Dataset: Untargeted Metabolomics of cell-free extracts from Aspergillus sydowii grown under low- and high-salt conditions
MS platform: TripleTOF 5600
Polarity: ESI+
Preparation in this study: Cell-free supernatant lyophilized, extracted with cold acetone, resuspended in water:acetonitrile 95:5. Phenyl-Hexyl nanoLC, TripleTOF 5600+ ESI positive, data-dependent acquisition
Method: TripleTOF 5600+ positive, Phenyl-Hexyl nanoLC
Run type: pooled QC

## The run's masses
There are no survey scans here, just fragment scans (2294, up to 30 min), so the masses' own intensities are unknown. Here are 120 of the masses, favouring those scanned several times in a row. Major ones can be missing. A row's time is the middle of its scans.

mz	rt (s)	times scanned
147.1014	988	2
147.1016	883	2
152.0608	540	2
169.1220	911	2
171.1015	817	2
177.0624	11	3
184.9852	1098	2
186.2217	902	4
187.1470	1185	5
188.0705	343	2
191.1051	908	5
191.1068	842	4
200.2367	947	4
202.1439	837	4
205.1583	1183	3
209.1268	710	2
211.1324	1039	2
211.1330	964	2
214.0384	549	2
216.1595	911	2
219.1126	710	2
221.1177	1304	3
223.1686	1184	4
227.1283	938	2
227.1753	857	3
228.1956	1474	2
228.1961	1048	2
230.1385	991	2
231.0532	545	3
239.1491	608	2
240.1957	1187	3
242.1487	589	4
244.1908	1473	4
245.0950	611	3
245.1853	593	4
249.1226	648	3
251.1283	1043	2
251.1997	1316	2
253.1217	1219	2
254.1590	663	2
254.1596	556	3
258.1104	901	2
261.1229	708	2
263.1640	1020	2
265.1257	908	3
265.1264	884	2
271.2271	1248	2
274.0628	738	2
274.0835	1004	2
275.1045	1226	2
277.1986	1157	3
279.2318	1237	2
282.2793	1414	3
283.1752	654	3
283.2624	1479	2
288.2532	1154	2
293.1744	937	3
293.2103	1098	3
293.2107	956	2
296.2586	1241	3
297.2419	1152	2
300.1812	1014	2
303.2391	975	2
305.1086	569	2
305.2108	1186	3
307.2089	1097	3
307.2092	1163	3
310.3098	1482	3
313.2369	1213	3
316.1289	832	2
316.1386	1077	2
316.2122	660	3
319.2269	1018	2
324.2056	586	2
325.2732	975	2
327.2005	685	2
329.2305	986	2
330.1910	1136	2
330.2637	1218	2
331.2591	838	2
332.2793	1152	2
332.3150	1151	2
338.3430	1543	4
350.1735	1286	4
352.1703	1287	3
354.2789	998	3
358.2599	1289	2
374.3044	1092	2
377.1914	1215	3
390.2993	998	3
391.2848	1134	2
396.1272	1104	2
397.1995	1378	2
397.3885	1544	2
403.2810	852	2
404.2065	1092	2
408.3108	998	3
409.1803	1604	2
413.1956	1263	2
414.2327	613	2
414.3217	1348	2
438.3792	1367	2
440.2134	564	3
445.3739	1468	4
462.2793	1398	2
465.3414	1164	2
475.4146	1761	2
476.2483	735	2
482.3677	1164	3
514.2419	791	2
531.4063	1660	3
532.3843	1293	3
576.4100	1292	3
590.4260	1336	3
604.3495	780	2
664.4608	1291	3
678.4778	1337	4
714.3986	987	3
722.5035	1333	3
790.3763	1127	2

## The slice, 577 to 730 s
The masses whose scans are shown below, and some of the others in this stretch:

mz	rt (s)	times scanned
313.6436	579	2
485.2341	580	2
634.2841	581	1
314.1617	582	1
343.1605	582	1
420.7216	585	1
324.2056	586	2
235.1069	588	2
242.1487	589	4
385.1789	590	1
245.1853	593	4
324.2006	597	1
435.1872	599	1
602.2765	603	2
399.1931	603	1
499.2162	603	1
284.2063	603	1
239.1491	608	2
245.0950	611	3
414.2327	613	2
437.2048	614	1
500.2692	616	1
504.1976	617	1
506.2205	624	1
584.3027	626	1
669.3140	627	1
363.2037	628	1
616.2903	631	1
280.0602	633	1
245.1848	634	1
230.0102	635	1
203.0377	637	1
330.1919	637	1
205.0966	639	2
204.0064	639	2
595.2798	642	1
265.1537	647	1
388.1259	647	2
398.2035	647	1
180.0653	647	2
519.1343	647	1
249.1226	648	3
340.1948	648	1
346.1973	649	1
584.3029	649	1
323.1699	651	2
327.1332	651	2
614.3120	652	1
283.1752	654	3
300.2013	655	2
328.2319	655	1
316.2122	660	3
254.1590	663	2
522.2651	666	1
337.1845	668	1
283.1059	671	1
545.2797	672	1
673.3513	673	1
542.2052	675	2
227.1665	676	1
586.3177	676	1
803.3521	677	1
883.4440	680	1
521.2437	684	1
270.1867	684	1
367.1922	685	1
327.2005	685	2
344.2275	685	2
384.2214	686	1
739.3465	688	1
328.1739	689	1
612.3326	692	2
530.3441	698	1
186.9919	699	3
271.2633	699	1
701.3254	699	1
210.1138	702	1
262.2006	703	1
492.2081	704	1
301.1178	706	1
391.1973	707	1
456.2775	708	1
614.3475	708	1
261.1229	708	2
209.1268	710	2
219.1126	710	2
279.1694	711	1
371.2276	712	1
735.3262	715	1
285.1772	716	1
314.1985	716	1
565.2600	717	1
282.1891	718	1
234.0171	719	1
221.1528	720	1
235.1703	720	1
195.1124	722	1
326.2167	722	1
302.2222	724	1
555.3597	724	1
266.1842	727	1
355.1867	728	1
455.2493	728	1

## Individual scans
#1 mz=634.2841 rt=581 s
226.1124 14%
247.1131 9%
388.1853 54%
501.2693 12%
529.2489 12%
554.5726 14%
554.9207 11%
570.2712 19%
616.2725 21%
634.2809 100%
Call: Neutral losses: H2O to 616.2725, CH2O2 + H2O to 570.2712.

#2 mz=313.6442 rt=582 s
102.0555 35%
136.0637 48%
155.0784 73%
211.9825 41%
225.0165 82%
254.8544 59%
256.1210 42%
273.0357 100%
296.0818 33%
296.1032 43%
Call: By mass alone: 102.0555 C4H8NO2+.

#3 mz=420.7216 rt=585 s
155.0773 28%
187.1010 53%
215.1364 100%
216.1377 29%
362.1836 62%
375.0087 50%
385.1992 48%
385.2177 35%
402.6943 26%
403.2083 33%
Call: Unknown.

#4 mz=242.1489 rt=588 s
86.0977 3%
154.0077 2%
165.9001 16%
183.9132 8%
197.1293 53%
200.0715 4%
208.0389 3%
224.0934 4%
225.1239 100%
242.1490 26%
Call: Neutral losses: NH3 to 225.1239. Ranked ion formulas (unconfirmed): C11H20N3O3+, score 0.91. If right, neutral C11H19N3O3, [M+H]+. Under C11H20N3O3+: assigned product ions: 225.1239 C11H17N2O3+, 197.1293 C10H17N2O2+.

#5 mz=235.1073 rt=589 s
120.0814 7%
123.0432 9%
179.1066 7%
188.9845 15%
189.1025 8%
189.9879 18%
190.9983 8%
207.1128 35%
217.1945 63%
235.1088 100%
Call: Ion formula probably C12H15N2O3+.

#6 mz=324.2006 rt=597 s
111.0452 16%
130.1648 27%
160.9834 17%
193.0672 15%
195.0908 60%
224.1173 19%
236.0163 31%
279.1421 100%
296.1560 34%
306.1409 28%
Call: Neutral losses: C2H7N to 279.1421. By mass alone: 111.0452 C6H7O2+.

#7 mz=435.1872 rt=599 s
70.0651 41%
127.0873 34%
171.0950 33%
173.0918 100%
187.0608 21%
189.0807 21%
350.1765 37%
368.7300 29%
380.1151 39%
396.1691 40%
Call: Ion formula probably C20H27N4O7+.

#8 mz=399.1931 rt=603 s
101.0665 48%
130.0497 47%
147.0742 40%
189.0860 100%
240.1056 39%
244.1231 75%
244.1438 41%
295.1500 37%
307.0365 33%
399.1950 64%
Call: By mass alone: 130.0497 C5H8NO3+.

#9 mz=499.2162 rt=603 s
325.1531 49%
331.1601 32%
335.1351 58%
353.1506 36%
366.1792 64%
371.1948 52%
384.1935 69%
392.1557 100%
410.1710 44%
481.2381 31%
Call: No confident match or formula.

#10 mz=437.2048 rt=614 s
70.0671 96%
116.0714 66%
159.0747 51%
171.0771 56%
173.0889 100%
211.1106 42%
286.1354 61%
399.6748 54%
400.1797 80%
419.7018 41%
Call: By mass alone: 116.0714 C5H10NO2+.

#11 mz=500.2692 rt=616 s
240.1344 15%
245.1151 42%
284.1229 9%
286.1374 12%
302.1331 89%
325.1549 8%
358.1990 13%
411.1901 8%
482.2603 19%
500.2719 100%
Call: Neutral losses: H2O to 482.2603.

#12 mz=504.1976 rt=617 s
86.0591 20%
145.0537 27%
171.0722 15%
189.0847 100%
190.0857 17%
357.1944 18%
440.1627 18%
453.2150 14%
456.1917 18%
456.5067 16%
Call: By mass alone: 86.0591 C4H8NO+.

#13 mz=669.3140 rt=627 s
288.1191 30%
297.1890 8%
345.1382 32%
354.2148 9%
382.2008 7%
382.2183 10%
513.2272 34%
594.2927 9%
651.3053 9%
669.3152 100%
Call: Neutral losses: H2O to 651.3053. Ranked ion formulas (unconfirmed): C37H44F3N2O6+, score 0.86. If right, neutral C37H43F3N2O6, [M+H]+.

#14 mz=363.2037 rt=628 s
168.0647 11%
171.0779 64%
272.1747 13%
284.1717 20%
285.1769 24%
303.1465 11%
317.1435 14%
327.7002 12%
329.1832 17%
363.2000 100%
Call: No confident match or formula.

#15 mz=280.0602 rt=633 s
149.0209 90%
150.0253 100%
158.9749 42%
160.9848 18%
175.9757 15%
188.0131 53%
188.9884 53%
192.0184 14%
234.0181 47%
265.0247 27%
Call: Neutral losses: C2H6O to 234.0181.

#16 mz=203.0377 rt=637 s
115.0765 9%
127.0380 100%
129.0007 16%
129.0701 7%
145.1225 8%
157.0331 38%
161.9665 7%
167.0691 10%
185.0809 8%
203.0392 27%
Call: Neutral losses: CH2O2 to 157.0331. By mass alone: 115.0765 C6H11O2+. Ranked ion formulas (unconfirmed): C8H11O4S+, score 0.29.

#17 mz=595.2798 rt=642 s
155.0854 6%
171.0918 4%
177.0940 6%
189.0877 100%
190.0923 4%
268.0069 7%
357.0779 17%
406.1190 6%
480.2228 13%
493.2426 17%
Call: Ion formula probably C36H39N2O6+. Estimated probability 0.53.
Peak assignments:
- 155.0854 C12H11+
- 189.0877 C7H13N2O4+
- 357.0779 C22H13O5+
Candidates for C36H38N2O6 [M+H]+, with the chance of each:
- COc1cc2c(cc1OC)C(Cc1ccc(Oc3cc4c(cc3O)-c3c(O)c(OC)cc5c3C(C4)N(C)CC5)cc1)NCC2 0.13
- not listed 0.87

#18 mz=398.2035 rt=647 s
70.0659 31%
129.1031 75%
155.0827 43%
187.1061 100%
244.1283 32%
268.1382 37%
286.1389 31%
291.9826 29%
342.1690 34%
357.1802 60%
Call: By mass alone: 129.1031 C6H13N2O+, 70.0659 C4H8N+.

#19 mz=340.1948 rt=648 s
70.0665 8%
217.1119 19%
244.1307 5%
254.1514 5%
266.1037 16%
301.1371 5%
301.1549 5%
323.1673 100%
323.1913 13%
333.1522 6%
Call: Neutral losses: NH3 to 323.1673. Ranked ion formulas (unconfirmed): C18H30NO3S+, score 0.20.

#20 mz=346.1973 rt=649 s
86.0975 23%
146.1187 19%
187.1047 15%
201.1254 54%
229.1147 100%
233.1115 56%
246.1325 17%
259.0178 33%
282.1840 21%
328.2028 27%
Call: Ion formula probably C15H28N3O6+.

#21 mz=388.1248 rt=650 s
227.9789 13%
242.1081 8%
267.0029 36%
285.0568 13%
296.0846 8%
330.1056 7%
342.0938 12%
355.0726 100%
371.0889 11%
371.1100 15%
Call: Reads as siloxane background ion. This scan alone may not settle the call. Estimated probability 0.92.

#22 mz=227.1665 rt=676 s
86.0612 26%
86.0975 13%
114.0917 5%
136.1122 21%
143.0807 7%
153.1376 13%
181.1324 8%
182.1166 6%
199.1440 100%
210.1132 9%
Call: Not annotated.

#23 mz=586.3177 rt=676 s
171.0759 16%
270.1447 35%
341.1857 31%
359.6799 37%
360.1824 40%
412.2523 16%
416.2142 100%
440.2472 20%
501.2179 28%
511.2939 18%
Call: Ion C25H44N7O9+, likely [M+H]+ of C25H43N7O9; structure open. This scan alone may not settle the call. Estimated probability 0.85.
Peak assignments:
- 171.0759 C7H11N2O3+
- 341.1857 C17H27NO6+•
- 416.2142 C17H30N5O7+ (loss of C8H14N2O2)
- 440.2472 C15H34N7O8+ (loss of C10H10O)
- 501.2179 C19H31N7O9+•

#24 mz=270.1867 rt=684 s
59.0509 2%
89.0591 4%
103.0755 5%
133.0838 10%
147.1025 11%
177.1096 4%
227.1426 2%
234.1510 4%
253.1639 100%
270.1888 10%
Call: Ranked ion formulas (unconfirmed): C15H28NOS+, score 0.11.

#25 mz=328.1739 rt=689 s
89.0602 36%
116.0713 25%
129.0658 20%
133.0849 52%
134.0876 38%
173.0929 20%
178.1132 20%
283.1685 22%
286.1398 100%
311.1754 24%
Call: By mass alone: 116.0713 C5H10NO2+, 89.0602 C4H9O2+.

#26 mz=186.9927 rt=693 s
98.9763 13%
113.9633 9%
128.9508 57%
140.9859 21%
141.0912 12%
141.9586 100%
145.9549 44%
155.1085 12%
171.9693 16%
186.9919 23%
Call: Reads as inorganic or metal-containing ion. Estimated probability 0.80.

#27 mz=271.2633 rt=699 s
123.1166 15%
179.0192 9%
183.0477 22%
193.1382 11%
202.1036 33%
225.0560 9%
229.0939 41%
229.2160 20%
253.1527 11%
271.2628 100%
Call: Ion formula probably C17H35O2+.

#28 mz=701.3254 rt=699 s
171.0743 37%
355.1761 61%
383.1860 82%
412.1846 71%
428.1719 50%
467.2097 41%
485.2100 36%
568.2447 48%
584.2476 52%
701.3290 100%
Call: No confident match or formula.

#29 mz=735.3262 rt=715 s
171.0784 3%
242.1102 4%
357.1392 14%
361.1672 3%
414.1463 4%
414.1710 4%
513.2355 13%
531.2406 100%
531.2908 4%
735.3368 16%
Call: Unknown.

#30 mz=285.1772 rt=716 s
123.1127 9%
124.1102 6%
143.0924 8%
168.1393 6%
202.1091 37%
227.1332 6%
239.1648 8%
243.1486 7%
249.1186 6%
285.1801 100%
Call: By mass alone: 168.1393 C10H18NO+.

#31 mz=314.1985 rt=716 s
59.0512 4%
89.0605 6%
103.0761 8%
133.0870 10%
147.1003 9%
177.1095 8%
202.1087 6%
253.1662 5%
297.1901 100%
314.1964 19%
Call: By mass alone: 103.0761 C5H11O2+, 89.0605 C4H9O2+.

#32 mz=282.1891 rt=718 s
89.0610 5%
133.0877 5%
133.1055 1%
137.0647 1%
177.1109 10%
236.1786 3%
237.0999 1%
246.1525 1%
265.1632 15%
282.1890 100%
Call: Neutral losses: NH3 to 265.1632.

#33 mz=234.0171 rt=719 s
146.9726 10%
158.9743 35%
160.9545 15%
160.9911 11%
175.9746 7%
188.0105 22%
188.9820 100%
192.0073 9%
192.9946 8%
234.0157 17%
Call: Reads as inorganic or metal-containing ion. Estimated probability 0.80.

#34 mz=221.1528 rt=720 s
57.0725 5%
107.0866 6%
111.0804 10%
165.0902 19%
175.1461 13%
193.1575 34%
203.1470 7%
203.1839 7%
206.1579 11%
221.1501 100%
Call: Neutral losses: CO to 193.1575, C4H8 to 165.0902. By mass alone: 107.0866 C8H11+.

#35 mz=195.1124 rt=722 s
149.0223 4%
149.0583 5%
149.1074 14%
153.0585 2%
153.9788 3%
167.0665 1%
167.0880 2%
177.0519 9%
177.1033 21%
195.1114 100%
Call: Composition C10H15N2O2+; not identified further. This scan alone may not settle the call. Estimated probability 0.97.
Peak assignments:
- 149.1074 C9H13N2+ (loss of CH2O2)
- 177.1033 C10H13N2O+ (loss of H2O)
- 195.1114 C10H15N2O2+ (precursor)
Candidates for C10H14N2O2 [M+H]+, with the chance of each:
- 3-ethyl-4-(1H-imidazol-5-ylmethyl)oxolan-2-one, CCC1C(=O)OCC1Cc1cnc[nH]1 0.10
- Laccarin, CC(O)=C1C(O)=NC2C1=NCCC2C 0.06
- 3-(4,5,6,7-tetrahydro-1H-benzimidazol-2-yl)propanoic acid, O=C(O)CCc1nc2c([nH]1)CCCC2 0.04
- not listed 0.80

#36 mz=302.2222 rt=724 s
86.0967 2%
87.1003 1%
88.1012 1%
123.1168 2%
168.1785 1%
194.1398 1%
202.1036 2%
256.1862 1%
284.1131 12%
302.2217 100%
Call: By mass alone: 123.1168 C9H15+, 86.0967 C5H12N+.

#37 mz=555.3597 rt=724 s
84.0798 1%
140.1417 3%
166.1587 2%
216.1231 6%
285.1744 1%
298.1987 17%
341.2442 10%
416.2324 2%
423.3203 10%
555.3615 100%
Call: Neutral losses: C5H8O4 to 423.3203. Ranked ion formulas (unconfirmed): C27H52N2NaO8+, score 0.14.

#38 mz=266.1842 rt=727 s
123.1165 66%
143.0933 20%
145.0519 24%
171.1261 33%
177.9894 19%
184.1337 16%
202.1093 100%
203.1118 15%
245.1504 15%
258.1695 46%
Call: By mass alone: 123.1165 C9H15+.

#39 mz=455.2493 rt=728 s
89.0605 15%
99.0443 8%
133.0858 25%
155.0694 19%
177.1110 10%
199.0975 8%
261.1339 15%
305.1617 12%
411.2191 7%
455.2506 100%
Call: Ion C20H39O11+, likely [M+H]+ of C20H38O11; structure open. Estimated probability 0.83.
Peak assignments:
- 89.0605 C4H9O2+
- 99.0443 C5H7O2+
- 133.0858 C6H13O3+
- 155.0694 C8H11O3+
- 199.0975 C10H15O4+
- 261.1339 C12H21O6+ (loss of C8H18O5)
- 305.1617 C14H25O7+ (loss of C6H14O4)
- 455.2506 C20H39O11+ (precursor)

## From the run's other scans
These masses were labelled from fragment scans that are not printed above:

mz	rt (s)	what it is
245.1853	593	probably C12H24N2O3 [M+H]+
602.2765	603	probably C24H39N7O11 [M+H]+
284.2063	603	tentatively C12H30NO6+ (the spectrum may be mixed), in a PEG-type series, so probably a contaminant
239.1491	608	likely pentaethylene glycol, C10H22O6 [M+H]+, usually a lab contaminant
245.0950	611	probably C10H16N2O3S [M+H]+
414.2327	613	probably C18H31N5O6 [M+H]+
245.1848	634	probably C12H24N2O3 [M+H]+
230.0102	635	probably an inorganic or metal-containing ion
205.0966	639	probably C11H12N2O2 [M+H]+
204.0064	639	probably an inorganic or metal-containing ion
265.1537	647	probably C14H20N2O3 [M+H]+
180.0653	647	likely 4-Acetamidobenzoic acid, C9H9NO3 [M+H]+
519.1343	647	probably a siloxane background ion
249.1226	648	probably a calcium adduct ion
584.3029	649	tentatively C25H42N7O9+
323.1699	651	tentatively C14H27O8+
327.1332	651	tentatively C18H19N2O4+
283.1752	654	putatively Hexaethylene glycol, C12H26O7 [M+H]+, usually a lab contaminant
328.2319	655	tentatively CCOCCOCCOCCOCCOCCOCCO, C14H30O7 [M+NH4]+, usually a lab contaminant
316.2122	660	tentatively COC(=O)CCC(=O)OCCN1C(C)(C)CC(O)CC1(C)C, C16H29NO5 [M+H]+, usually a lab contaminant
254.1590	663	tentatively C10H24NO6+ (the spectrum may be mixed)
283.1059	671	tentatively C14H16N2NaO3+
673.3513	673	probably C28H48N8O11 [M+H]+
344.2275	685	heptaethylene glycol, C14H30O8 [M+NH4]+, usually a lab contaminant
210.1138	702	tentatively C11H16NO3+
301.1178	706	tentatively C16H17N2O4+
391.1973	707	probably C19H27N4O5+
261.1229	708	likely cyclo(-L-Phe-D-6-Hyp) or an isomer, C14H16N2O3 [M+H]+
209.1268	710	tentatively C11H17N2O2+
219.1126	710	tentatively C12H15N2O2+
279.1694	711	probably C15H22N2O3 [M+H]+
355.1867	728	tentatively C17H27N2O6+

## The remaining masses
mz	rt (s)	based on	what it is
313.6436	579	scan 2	unknown
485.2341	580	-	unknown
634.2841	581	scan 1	unknown
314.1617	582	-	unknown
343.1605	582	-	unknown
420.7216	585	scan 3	unknown
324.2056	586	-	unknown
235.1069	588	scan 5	tentatively C12H15N2O3+
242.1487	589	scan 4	unknown
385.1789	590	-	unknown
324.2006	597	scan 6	unknown
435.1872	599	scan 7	tentatively C20H27N4O7+
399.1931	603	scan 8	unknown
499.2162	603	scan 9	unknown
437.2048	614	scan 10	unknown
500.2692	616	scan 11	unknown
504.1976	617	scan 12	unknown
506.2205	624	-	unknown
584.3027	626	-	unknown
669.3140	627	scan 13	unknown
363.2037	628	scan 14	unknown
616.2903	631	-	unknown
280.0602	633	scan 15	unknown
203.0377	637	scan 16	unknown
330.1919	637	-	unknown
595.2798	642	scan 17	tentatively C36H39N2O6+
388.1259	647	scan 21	probably a siloxane background ion
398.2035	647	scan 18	unknown
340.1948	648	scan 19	unknown
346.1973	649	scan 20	tentatively C15H28N3O6+
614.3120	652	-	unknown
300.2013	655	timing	probably [M+NH4]+ of the molecule that gives 283.1752 (putatively Hexaethylene glycol), usually a lab contaminant
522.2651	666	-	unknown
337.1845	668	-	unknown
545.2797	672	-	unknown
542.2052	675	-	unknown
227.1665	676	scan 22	unknown
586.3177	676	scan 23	probably C25H43N7O9 [M+H]+
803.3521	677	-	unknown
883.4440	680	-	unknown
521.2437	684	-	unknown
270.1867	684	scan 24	unknown
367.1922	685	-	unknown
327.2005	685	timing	probably [M+H]+ of the molecule that gives 344.2275 (heptaethylene glycol), usually a lab contaminant
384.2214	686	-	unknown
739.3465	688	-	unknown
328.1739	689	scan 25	unknown
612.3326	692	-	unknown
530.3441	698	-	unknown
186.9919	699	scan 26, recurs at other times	probably an inorganic or metal-containing ion (perhaps background, or a peak's tail)
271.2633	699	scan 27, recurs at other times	tentatively C17H35O2+ (perhaps background, or a peak's tail)
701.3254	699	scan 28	unknown
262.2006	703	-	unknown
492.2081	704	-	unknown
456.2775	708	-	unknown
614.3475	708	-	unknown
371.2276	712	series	likely a PEG-type polymer or detergent, one of a series 44.026 Da apart in neutral mass
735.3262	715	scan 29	unknown
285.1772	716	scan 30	unknown
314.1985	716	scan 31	unknown
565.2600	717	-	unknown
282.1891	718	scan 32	unknown
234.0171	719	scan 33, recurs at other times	probably an inorganic or metal-containing ion (perhaps background, or a peak's tail)
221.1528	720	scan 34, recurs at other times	unknown (perhaps background, or a peak's tail)
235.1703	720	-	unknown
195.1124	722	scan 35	probably C10H15N2O2+
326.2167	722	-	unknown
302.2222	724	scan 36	unknown
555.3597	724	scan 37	unknown
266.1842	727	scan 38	unknown
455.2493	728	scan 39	probably C20H38O11 [M+H]+, in a PEG-type series, so probably a contaminant

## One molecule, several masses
- At 654 s, 2 masses probably come from one molecule, putatively Hexaethylene glycol (C12H26O7), usually a lab contaminant: 283.1752 [M+H]+ and 300.2013 [M+NH4]+.
- At 685 s, 2 masses probably come from one molecule, heptaethylene glycol (C14H30O8), usually a lab contaminant: 344.2275 [M+NH4]+ and 327.2005 [M+H]+.